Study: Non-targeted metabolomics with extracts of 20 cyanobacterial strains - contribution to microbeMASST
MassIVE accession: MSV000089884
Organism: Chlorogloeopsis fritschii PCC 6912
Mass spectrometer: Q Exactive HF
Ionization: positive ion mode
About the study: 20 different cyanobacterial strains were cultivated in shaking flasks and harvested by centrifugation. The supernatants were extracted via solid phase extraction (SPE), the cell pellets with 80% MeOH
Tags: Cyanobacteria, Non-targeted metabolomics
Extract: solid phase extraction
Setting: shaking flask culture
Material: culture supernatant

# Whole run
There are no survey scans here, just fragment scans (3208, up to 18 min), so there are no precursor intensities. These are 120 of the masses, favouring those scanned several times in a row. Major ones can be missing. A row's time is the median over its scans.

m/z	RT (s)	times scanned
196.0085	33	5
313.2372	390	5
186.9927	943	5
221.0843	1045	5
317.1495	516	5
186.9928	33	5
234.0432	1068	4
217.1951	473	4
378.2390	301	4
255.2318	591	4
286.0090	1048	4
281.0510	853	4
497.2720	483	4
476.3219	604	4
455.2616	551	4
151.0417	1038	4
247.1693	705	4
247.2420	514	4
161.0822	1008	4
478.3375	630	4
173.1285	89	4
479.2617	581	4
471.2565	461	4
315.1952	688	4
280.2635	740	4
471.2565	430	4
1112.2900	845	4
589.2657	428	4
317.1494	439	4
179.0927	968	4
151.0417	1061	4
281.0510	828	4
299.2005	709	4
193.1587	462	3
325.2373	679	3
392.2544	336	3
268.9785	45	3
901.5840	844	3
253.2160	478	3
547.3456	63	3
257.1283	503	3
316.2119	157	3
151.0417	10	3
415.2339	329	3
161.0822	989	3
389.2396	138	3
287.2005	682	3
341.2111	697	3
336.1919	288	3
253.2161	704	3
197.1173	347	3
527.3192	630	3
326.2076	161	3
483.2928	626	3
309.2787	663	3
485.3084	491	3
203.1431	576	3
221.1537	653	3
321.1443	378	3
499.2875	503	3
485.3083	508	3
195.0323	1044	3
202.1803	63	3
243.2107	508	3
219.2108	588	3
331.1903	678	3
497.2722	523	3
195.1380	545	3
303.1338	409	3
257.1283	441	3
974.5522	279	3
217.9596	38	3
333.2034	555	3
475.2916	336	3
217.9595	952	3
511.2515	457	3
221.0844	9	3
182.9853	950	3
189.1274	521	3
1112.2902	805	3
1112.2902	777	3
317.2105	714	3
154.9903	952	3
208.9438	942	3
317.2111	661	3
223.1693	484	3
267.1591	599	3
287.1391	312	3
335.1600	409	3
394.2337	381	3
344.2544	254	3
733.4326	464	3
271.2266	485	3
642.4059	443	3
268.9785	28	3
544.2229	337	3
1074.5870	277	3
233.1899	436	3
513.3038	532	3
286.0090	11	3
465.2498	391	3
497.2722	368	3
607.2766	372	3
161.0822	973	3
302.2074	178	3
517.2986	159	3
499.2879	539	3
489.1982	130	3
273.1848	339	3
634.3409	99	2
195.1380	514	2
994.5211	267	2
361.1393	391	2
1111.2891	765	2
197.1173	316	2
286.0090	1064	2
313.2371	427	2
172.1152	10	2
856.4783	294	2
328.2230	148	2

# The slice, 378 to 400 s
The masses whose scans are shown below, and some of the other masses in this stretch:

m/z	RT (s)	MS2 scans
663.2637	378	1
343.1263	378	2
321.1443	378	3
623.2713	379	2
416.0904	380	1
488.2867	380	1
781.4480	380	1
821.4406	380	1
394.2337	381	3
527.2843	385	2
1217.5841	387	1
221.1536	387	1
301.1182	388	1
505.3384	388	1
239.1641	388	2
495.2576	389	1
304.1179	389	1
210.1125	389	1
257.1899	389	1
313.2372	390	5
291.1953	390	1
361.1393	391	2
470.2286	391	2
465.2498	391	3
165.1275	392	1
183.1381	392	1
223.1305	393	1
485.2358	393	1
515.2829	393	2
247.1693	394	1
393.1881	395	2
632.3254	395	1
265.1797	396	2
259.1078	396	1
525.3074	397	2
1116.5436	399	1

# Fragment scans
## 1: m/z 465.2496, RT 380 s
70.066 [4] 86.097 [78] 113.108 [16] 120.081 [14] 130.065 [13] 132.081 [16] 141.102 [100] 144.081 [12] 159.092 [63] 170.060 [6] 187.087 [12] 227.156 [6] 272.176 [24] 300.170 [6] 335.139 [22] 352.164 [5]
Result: Tentatively CCC(C)C(N)C(=O)NC(Cc1c[nH]c2ccccc12)C(=O)NC(Cc1ccccc1)C(=O)O or a related isomer (C26H32N4O4, [M+H]+).
Peaks: 70.066 C4H8N+ | 86.097 C5H12N+ | 113.108 C6H13N2+ | 120.081 C8H10N+ | 130.065 C9H8N+ | 132.081 C9H10N+ | 141.102 C7H13N2O+ | 144.081 C10H10N+ | 159.092 C10H11N2+ | 170.060 C11H8NO+ | 187.087 C11H11N2O+ | 227.156 C15H19N2+ | 272.176 C16H22N3O+ loss of C10H11NO3 | 335.139 C20H19N2O3+ loss of C6H14N2O

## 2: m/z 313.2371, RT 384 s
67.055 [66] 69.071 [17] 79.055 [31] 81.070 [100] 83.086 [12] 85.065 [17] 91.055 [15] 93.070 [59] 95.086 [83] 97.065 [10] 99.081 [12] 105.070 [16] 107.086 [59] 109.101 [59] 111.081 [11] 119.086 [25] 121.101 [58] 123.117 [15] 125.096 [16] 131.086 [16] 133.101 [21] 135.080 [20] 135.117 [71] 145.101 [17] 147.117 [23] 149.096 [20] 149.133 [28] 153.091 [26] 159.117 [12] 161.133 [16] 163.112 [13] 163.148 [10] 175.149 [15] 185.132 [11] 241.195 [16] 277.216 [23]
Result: Ion formula C18H33O4+; adduct and structure open.
Peaks: 67.055 C5H7+ | 69.071 C5H9+ | 79.055 C6H7+ | 81.070 C6H9+ | 83.086 C6H11+ | 85.065 C5H9O+ | 91.055 C7H7+ | 93.070 C7H9+ | 95.086 C7H11+ | 97.065 C6H9O+ | 99.081 C6H11O+ | 105.070 C8H9+ | 107.086 C8H11+ | 109.101 C8H13+ | 111.081 C7H11O+ | 119.086 C9H11+ | 121.101 C9H13+ loss of C9H20O4 | 123.117 C9H15+ loss of C9H18O4 | 125.096 C8H13O+ loss of C10H20O3 | 131.086 C10H11+ | 133.101 C10H13+ | 135.080 C9H11O+ | 135.117 C10H15+ loss of C8H18O4 | 145.101 C11H13+ | 147.117 C11H15+ | 149.096 C10H13O+ | 149.133 C11H17+ loss of C7H16O4 | 153.091 C9H13O2+ loss of C9H20O2 | 159.117 C12H15+ | 161.133 C12H17+ | 163.112 C11H15O+ | 163.148 C12H19+ loss of C6H14O4 | 241.195 C18H25+ | 277.216 C18H29O2+ loss of 2 H2O

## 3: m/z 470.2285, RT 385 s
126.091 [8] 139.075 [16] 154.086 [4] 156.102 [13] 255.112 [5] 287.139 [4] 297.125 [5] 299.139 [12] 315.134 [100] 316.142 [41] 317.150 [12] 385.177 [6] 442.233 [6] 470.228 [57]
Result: Small ions: 156.102 C8H14NO2+, 126.091 C7H12NO+.

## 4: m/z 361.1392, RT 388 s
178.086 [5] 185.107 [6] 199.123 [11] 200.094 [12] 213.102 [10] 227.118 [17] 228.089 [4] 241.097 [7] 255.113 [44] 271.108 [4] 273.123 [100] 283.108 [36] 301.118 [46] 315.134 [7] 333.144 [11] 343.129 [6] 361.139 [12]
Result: Ion C18H21N2O6+, likely [M+H]+ of C18H20N2O6; structure open.
Peaks: 178.086 C10H12NO2+ loss of C8H9NO4 | 185.107 C12H13N2+ loss of C6H8O6 | 199.123 C13H15N2+ loss of C5H6O6 | 200.094 C12H12N2O+• | 213.102 C13H13N2O+ loss of C5H8O5 | 227.118 C14H15N2O+ loss of C4H6O5 | 241.097 C14H13N2O2+ loss of C4H8O4 | 255.113 C15H15N2O2+ loss of C3H6O4 | 271.108 C15H15N2O3+ loss of C3H6O3 | 273.123 C15H17N2O3+ loss of C3H4O3 | 283.108 C16H15N2O3+ loss of C2H6O3 | 301.118 C16H17N2O4+ loss of C2H4O2 | 361.139 C18H21N2O6+ precursor
Possible structures for C18H20N2O6 [M+H]+ (probability): CC1=C(CCC(=O)O)C(=Cc2[nH]c(C=O)c(C)c2CCC(=O)O)NC1=O (in silico) (0.09) | Cc1c(-c2[nH]c(C=O)c(CCC(=O)O)c2C)[nH]c(C=O)c1CCC(=O)O (in silico) (0.03) | Cc1c(C=O)[nH]c(-c2[nH]c(C=O)c(C)c2CCC(=O)O)c1CCC(=O)O (in silico) (0.03) | something else (0.85)

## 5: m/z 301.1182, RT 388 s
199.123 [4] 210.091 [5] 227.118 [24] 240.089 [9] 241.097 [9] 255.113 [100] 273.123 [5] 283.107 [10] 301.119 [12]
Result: Ion C16H17N2O4+, likely [M+H]+ of C16H16N2O4; structure open.
Peaks: 199.123 C13H15N2+ loss of C3H2O4 | 210.091 C14H12NO+ loss of C2H5NO3 | 227.118 C14H15N2O+ loss of C2H2O3 | 241.097 C14H13N2O2+ loss of C2H4O2 | 255.113 C15H15N2O2+ loss of CH2O2 | 273.123 C15H17N2O3+ loss of CO | 301.119 C16H17N2O4+ precursor
Possible structures for C16H16N2O4 [M+H]+ (probability): C=CC1=C(C)C(=CC2=C(C)C(=CCC(=O)O)C(=O)N2)NC1=O (in silico) (0.05) | C=CC1=C(C)C(=O)NC1=CC1=C(C)C(=CCC(=O)O)C(=O)N1 (in silico) (0.05) | something else (0.90)

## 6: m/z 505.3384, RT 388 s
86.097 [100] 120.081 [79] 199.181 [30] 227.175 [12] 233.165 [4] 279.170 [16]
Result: Tentatively CC(C)CC(N)C(=O)NC(CC(C)C)C(=O)NC(CC(C)C)C(=O)NC(Cc1ccccc1)C(=O)O or a related isomer (C27H44N4O5, [M+H]+).
Peaks: 86.097 C5H12N+ | 120.081 C8H10N+ | 199.181 C11H23N2O+ | 227.175 C12H23N2O2+ | 233.165 C14H21N2O+ | 279.170 C15H23N2O3+
Possible structures for C27H44N4O5 [M+H]+ (probability): CC(C)CC(N)C(=O)NC(CC(C)C)C(=O)NC(CC(C)C)C(=O)NC(Cc1ccccc1)C(=O)O (0.16) | CCC(C)C(N)C(=O)NC(C(=O)NC(C(=O)NC(Cc1ccccc1)C(=O)O)C(C)CC)C(C)CC (0.06) | something else (0.78)

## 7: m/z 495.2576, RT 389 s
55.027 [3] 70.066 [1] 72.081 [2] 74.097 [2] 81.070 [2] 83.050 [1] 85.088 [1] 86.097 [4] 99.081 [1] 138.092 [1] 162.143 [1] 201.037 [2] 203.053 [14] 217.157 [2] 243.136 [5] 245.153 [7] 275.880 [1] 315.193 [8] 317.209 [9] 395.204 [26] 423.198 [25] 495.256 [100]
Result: Small ions: 138.092 C8H12NO+, 99.081 C6H11O+, 86.097 C5H12N+, 83.050 C5H7O+, 81.070 C6H9+, 74.097 C4H12N+, 72.081 C4H10N+.

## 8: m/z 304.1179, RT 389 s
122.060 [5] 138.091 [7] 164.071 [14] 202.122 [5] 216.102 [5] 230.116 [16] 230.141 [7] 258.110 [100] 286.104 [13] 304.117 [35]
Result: Ion C16H18NO5+, likely [M+H]+ of C16H17NO5; structure open.

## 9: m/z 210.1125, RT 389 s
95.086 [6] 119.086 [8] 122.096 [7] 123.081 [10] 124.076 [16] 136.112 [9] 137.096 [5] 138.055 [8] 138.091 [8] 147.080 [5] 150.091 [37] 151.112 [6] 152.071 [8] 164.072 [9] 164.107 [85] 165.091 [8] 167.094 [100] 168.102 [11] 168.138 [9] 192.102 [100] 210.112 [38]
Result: Ion C11H16NO3+, likely [M+H]+ of C11H15NO3; structure open.
Peaks: 95.086 C7H11+ loss of C4H5NO3 | 119.086 C9H11+ loss of C2H5NO3 | 122.096 C8H12N+ loss of C3H4O3 | 123.081 C8H11O+ loss of C3H5NO2 | 124.076 C7H10NO+ loss of C4H6O2 | 136.112 C9H14N+ loss of C2H2O3 | 137.096 C9H13O+ loss of C2H3NO2 | 138.055 C7H8NO2+ loss of C4H8O | 138.091 C8H12NO+ loss of C3H4O2 | 147.080 C10H11O+ loss of CH5NO2 | 150.091 C9H12NO+ loss of C2H4O2 | 151.112 C10H15O+ loss of CHNO2 | 152.071 C8H10NO2+ loss of C3H6O | 164.072 C9H10NO2+ loss of C2H6O | 164.107 C10H14NO+ loss of CH2O2 | 165.091 C10H13O2+ loss of CH3NO | 167.094 C9H13NO2+• | 168.102 C9H14NO2+ loss of C2H2O | 192.102 C11H14NO2+ loss of H2O | 210.112 C11H16NO3+ precursor

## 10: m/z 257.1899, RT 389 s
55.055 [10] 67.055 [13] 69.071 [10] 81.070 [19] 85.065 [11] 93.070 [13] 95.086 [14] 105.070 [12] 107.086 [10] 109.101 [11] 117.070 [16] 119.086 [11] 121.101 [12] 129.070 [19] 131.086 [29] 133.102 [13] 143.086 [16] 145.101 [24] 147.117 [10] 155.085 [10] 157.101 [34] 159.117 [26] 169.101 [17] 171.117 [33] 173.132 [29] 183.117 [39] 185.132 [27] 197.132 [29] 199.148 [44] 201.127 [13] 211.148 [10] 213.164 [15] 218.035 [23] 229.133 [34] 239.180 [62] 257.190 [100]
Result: Ion formula C18H25O+; adduct and structure open.
Peaks: 55.055 C4H7+ | 67.055 C5H7+ loss of C13H18O | 69.071 C5H9+ loss of C13H16O | 81.070 C6H9+ loss of C12H16O | 85.065 C5H9O+ loss of C13H16 | 93.070 C7H9+ loss of C11H16O | 95.086 C7H11+ loss of C11H14O | 105.070 C8H9+ loss of C10H16O | 107.086 C8H11+ loss of C10H14O | 109.101 C8H13+ loss of C10H12O | 117.070 C9H9+ loss of C9H16O | 119.086 C9H11+ loss of C9H14O | 121.101 C9H13+ loss of C9H12O | 129.070 C10H9+ loss of C8H16O | 131.086 C10H11+ loss of C8H14O | 133.102 C10H13+ loss of C8H12O | 143.086 C11H11+ loss of C7H14O | 145.101 C11H13+ loss of C7H12O | 147.117 C11H15+ loss of C7H10O | 155.085 C12H11+ loss of C6H14O | 157.101 C12H13+ loss of C6H12O | 159.117 C12H15+ loss of C6H10O | 169.101 C13H13+ loss of C5H12O | 171.117 C13H15+ loss of C5H10O | 173.132 C13H17+ loss of C5H8O | 183.117 C14H15+ loss of C4H10O | 197.132 C15H17+ loss of C3H8O | 199.148 C15H19+ loss of C3H6O | 201.127 C14H17O+ loss of C4H8 | 211.148 C16H19+ loss of C2H6O | 213.164 C16H21+ loss of C2H4O | 239.180 C18H23+ loss of H2O | 257.190 C18H25O+ precursor

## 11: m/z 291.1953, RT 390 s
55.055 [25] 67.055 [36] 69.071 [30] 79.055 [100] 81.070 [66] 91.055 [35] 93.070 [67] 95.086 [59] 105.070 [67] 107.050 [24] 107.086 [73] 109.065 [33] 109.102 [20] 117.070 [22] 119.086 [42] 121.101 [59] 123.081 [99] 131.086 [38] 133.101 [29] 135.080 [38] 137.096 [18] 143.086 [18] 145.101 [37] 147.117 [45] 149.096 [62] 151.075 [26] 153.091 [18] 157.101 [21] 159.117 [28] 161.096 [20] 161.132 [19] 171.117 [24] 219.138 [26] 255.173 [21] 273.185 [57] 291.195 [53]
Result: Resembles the [M+H]+ spectrum of FA 18:4;O (m/z 293.2111); the precursor differs by -H2. (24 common, 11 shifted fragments) Likely C18H26O3, observed as [M+H]+. Most simply two fewer hydrogens (one more ring or double bond), position undetermined. Treat the relationship as a lead only.
Peaks: 55.055 C4H7+ | 67.055 C5H7+ | 69.071 C5H9+ | 79.055 C6H7+ | 81.070 C6H9+ | 91.055 C7H7+ | 93.070 C7H9+ loss of C11H18O3 | 95.086 C7H11+ loss of C11H16O3 | 105.070 C8H9+ loss of C10H18O3 | 107.050 C7H7O+ loss of C11H20O2 | 107.086 C8H11+ loss of C10H16O3 | 109.065 C7H9O+ loss of C11H18O2 | 109.102 C8H13+ loss of C10H14O3 | 117.070 C9H9+ loss of C9H18O3 | 119.086 C9H11+ loss of C9H16O3 | 121.101 C9H13+ loss of C9H14O3 | 123.081 C8H11O+ loss of C10H16O2 | 131.086 C10H11+ loss of C8H16O3 | 133.101 C10H13+ loss of C8H14O3 | 135.080 C9H11O+ loss of C9H16O2 | 137.096 C9H13O+ loss of C9H14O2 | 143.086 C11H11+ loss of C7H16O3 | 145.101 C11H13+ loss of C7H14O3 | 147.117 C11H15+ loss of C7H12O3 | 149.096 C10H13O+ loss of C8H14O2 | 153.091 C9H13O2+ loss of C9H14O | 157.101 C12H13+ loss of C6H14O3 | 159.117 C12H15+ loss of C6H12O3 | 161.096 C11H13O+ loss of C7H14O2 | 161.132 C12H17+ loss of C6H10O3 | 171.117 C13H15+ loss of C5H12O3 | 273.185 C18H25O2+ loss of H2O | 291.195 C18H27O3+ precursor

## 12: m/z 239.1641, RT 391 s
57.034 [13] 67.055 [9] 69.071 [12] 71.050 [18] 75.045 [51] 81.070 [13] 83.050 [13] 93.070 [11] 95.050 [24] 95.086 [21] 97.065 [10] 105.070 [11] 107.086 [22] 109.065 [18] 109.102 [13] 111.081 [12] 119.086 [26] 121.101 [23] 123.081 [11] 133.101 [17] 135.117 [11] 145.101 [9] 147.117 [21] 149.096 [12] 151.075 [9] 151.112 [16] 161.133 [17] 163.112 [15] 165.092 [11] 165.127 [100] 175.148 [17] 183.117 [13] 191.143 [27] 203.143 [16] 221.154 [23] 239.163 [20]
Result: Ion formula C14H23O3+; adduct and structure open.
Peaks: 57.034 C3H5O+ loss of C11H18O2 | 67.055 C5H7+ loss of C9H16O3 | 69.071 C5H9+ loss of C9H14O3 | 71.050 C4H7O+ loss of C10H16O2 | 75.045 C3H7O2+ loss of C11H16O | 81.070 C6H9+ loss of C8H14O3 | 83.050 C5H7O+ loss of C9H16O2 | 93.070 C7H9+ loss of C7H14O3 | 95.050 C6H7O+ loss of C8H16O2 | 95.086 C7H11+ loss of C7H12O3 | 97.065 C6H9O+ loss of C8H14O2 | 105.070 C8H9+ loss of C6H14O3 | 107.086 C8H11+ loss of C6H12O3 | 109.065 C7H9O+ loss of C7H14O2 | 109.102 C8H13+ loss of C6H10O3 | 111.081 C7H11O+ loss of C7H12O2 | 119.086 C9H11+ loss of C5H12O3 | 121.101 C9H13+ loss of C5H10O3 | 123.081 C8H11O+ loss of C6H12O2 | 133.101 C10H13+ loss of C4H10O3 | 135.117 C10H15+ loss of C4H8O3 | 145.101 C11H13+ | 147.117 C11H15+ loss of C3H8O3 | 149.096 C10H13O+ loss of C4H10O2 | 151.075 C9H11O2+ loss of C5H12O | 151.112 C10H15O+ loss of C4H8O2 | 161.133 C12H17+ loss of C2H6O3 | 163.112 C11H15O+ loss of C3H8O2 | 165.092 C10H13O2+ loss of C4H10O | 165.127 C11H17O+ loss of C3H6O2 | 175.148 C13H19+ loss of CH2O2 + H2O | 191.143 C13H19O+ loss of CH4O2 | 203.143 C14H19O+ loss of 2 H2O | 221.154 C14H21O2+ loss of H2O | 239.163 C14H23O3+ precursor

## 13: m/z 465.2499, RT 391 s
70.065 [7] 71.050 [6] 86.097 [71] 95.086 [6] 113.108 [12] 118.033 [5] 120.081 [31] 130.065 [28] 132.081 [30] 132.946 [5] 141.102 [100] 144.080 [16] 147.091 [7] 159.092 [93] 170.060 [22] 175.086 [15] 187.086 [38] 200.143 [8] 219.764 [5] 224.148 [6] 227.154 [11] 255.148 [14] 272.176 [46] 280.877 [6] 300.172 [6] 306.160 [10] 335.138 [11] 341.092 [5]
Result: Tentatively CCC(C)C(N)C(=O)NC(Cc1c[nH]c2ccccc12)C(=O)NC(Cc1ccccc1)C(=O)O or a related isomer (C26H32N4O4, [M+H]+).
Peaks: 70.065 C4H8N+ | 71.050 C4H7O+ | 86.097 C5H12N+ | 95.086 C7H11+ | 113.108 C6H13N2+ | 120.081 C8H10N+ | 130.065 C9H8N+ | 132.081 C9H10N+ | 141.102 C7H13N2O+ | 144.080 C10H10N+ | 159.092 C10H11N2+ | 170.060 C11H8NO+ | 175.086 C10H11N2O+ | 187.086 C11H11N2O+ | 200.143 C14H18N+ | 227.154 C15H19N2+ | 255.148 C13H21NO4+• | 272.176 C16H22N3O+ loss of C10H11NO3 | 300.172 C17H22N3O2+ loss of C9H11NO2 | 306.160 C19H20N3O+ loss of C7H13NO3

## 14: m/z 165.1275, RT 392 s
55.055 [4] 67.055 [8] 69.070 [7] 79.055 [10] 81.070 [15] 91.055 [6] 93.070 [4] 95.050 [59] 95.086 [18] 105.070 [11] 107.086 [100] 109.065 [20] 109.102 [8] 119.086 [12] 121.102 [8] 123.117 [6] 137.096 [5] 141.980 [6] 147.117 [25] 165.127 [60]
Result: Ion formula C11H17O+; adduct and structure open.
Peaks: 55.055 C4H7+ loss of C7H10O | 67.055 C5H7+ loss of C6H10O | 69.070 C5H9+ loss of C6H8O | 79.055 C6H7+ loss of C5H10O | 81.070 C6H9+ loss of C5H8O | 91.055 C7H7+ loss of C4H10O | 93.070 C7H9+ loss of C4H8O | 95.050 C6H7O+ loss of C5H10 | 95.086 C7H11+ loss of C4H6O | 105.070 C8H9+ loss of C3H8O | 107.086 C8H11+ loss of C3H6O | 109.065 C7H9O+ loss of C4H8 | 109.102 C8H13+ loss of C3H4O | 119.086 C9H11+ loss of C2H6O | 121.102 C9H13+ loss of C2H4O | 123.117 C9H15+ loss of C2H2O | 137.096 C9H13O+ loss of C2H4 | 147.117 C11H15+ loss of H2O | 165.127 C11H17O+ precursor

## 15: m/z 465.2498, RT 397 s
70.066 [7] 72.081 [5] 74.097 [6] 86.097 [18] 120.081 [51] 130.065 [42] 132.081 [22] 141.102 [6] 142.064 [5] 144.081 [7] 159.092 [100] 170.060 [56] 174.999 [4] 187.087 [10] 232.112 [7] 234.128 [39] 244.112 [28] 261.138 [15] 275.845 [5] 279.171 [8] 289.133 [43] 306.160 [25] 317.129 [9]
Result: Tentatively CC(C)CC(NC(=O)C(Cc1ccccc1)NC(=O)C(N)Cc1c[nH]c2ccccc12)C(=O)O or a related isomer (C26H32N4O4, [M+H]+). Likely class: Polypeptides.
Peaks: 70.066 C4H8N+ | 72.081 C4H10N+ | 74.097 C4H12N+ | 86.097 C5H12N+ | 120.081 C8H10N+ | 130.065 C9H8N+ | 132.081 C9H10N+ | 141.102 C7H13N2O+ | 144.081 C10H10N+ | 159.092 C10H11N2+ | 170.060 C11H8NO+ | 187.087 C11H11N2O+ | 232.112 C17H14N+ | 234.128 C17H16N+ | 244.112 C18H14N+ | 261.138 C18H17N2+ | 279.171 C15H23N2O3+ loss of C11H10N2O | 306.160 C19H20N3O+ loss of C7H13NO3 | 317.129 C20H17N2O2+ loss of C6H16N2O2
Possible structures for C26H32N4O4 [M+H]+ (probability): CC(C)CC(NC(=O)C(Cc1ccccc1)NC(=O)C(N)Cc1c[nH]c2ccccc12)C(=O)O (0.18) | CCC(C)C(NC(=O)C(Cc1ccccc1)NC(=O)C(N)Cc1c[nH]c2ccccc12)C(=O)O (0.10) | something else (0.72)

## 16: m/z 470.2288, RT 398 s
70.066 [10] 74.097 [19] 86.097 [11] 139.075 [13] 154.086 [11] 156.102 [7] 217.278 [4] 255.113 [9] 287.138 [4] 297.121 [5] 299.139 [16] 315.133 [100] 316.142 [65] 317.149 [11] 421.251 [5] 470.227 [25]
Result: Small ions: 86.097 C5H12N+, 74.097 C4H12N+, 70.066 C4H8N+.

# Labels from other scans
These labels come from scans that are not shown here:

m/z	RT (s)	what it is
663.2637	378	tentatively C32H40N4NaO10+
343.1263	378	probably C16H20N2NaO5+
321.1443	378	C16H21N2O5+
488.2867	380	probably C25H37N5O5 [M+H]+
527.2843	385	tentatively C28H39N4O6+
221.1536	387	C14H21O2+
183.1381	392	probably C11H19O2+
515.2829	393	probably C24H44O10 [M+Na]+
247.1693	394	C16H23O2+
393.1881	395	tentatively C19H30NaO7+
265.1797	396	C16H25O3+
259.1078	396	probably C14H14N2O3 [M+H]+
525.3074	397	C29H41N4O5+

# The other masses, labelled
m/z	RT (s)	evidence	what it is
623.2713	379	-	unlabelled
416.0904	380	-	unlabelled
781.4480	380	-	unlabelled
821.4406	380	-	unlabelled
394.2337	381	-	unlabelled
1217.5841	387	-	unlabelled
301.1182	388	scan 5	probably C16H16N2O4 [M+H]+
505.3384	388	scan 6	tentatively CC(C)CC(N)C(=O)NC(CC(C)C)C(=O)NC(CC(C)C)C(=O)NC(Cc1ccccc1)C(=O)O or an isomer, C27H44N4O5 [M+H]+
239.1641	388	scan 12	C14H23O3+
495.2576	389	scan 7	unlabelled
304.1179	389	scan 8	probably C16H17NO5 [M+H]+
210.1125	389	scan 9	probably C11H15NO3 [M+H]+
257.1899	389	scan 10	C18H25O+
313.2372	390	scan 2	C18H33O4+
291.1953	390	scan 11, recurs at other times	probably C18H26O3 [M+H]+ (perhaps background, or a peak's tail)
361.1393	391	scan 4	probably C18H20N2O6 [M+H]+
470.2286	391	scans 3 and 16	unlabelled
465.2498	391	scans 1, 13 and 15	tentatively CCC(C)C(N)C(=O)NC(Cc1c[nH]c2ccccc12)C(=O)NC(Cc1ccccc1)C(=O)O or an isomer, C26H32N4O4 [M+H]+
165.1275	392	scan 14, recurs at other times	C11H17O+ (perhaps background, or a peak's tail)
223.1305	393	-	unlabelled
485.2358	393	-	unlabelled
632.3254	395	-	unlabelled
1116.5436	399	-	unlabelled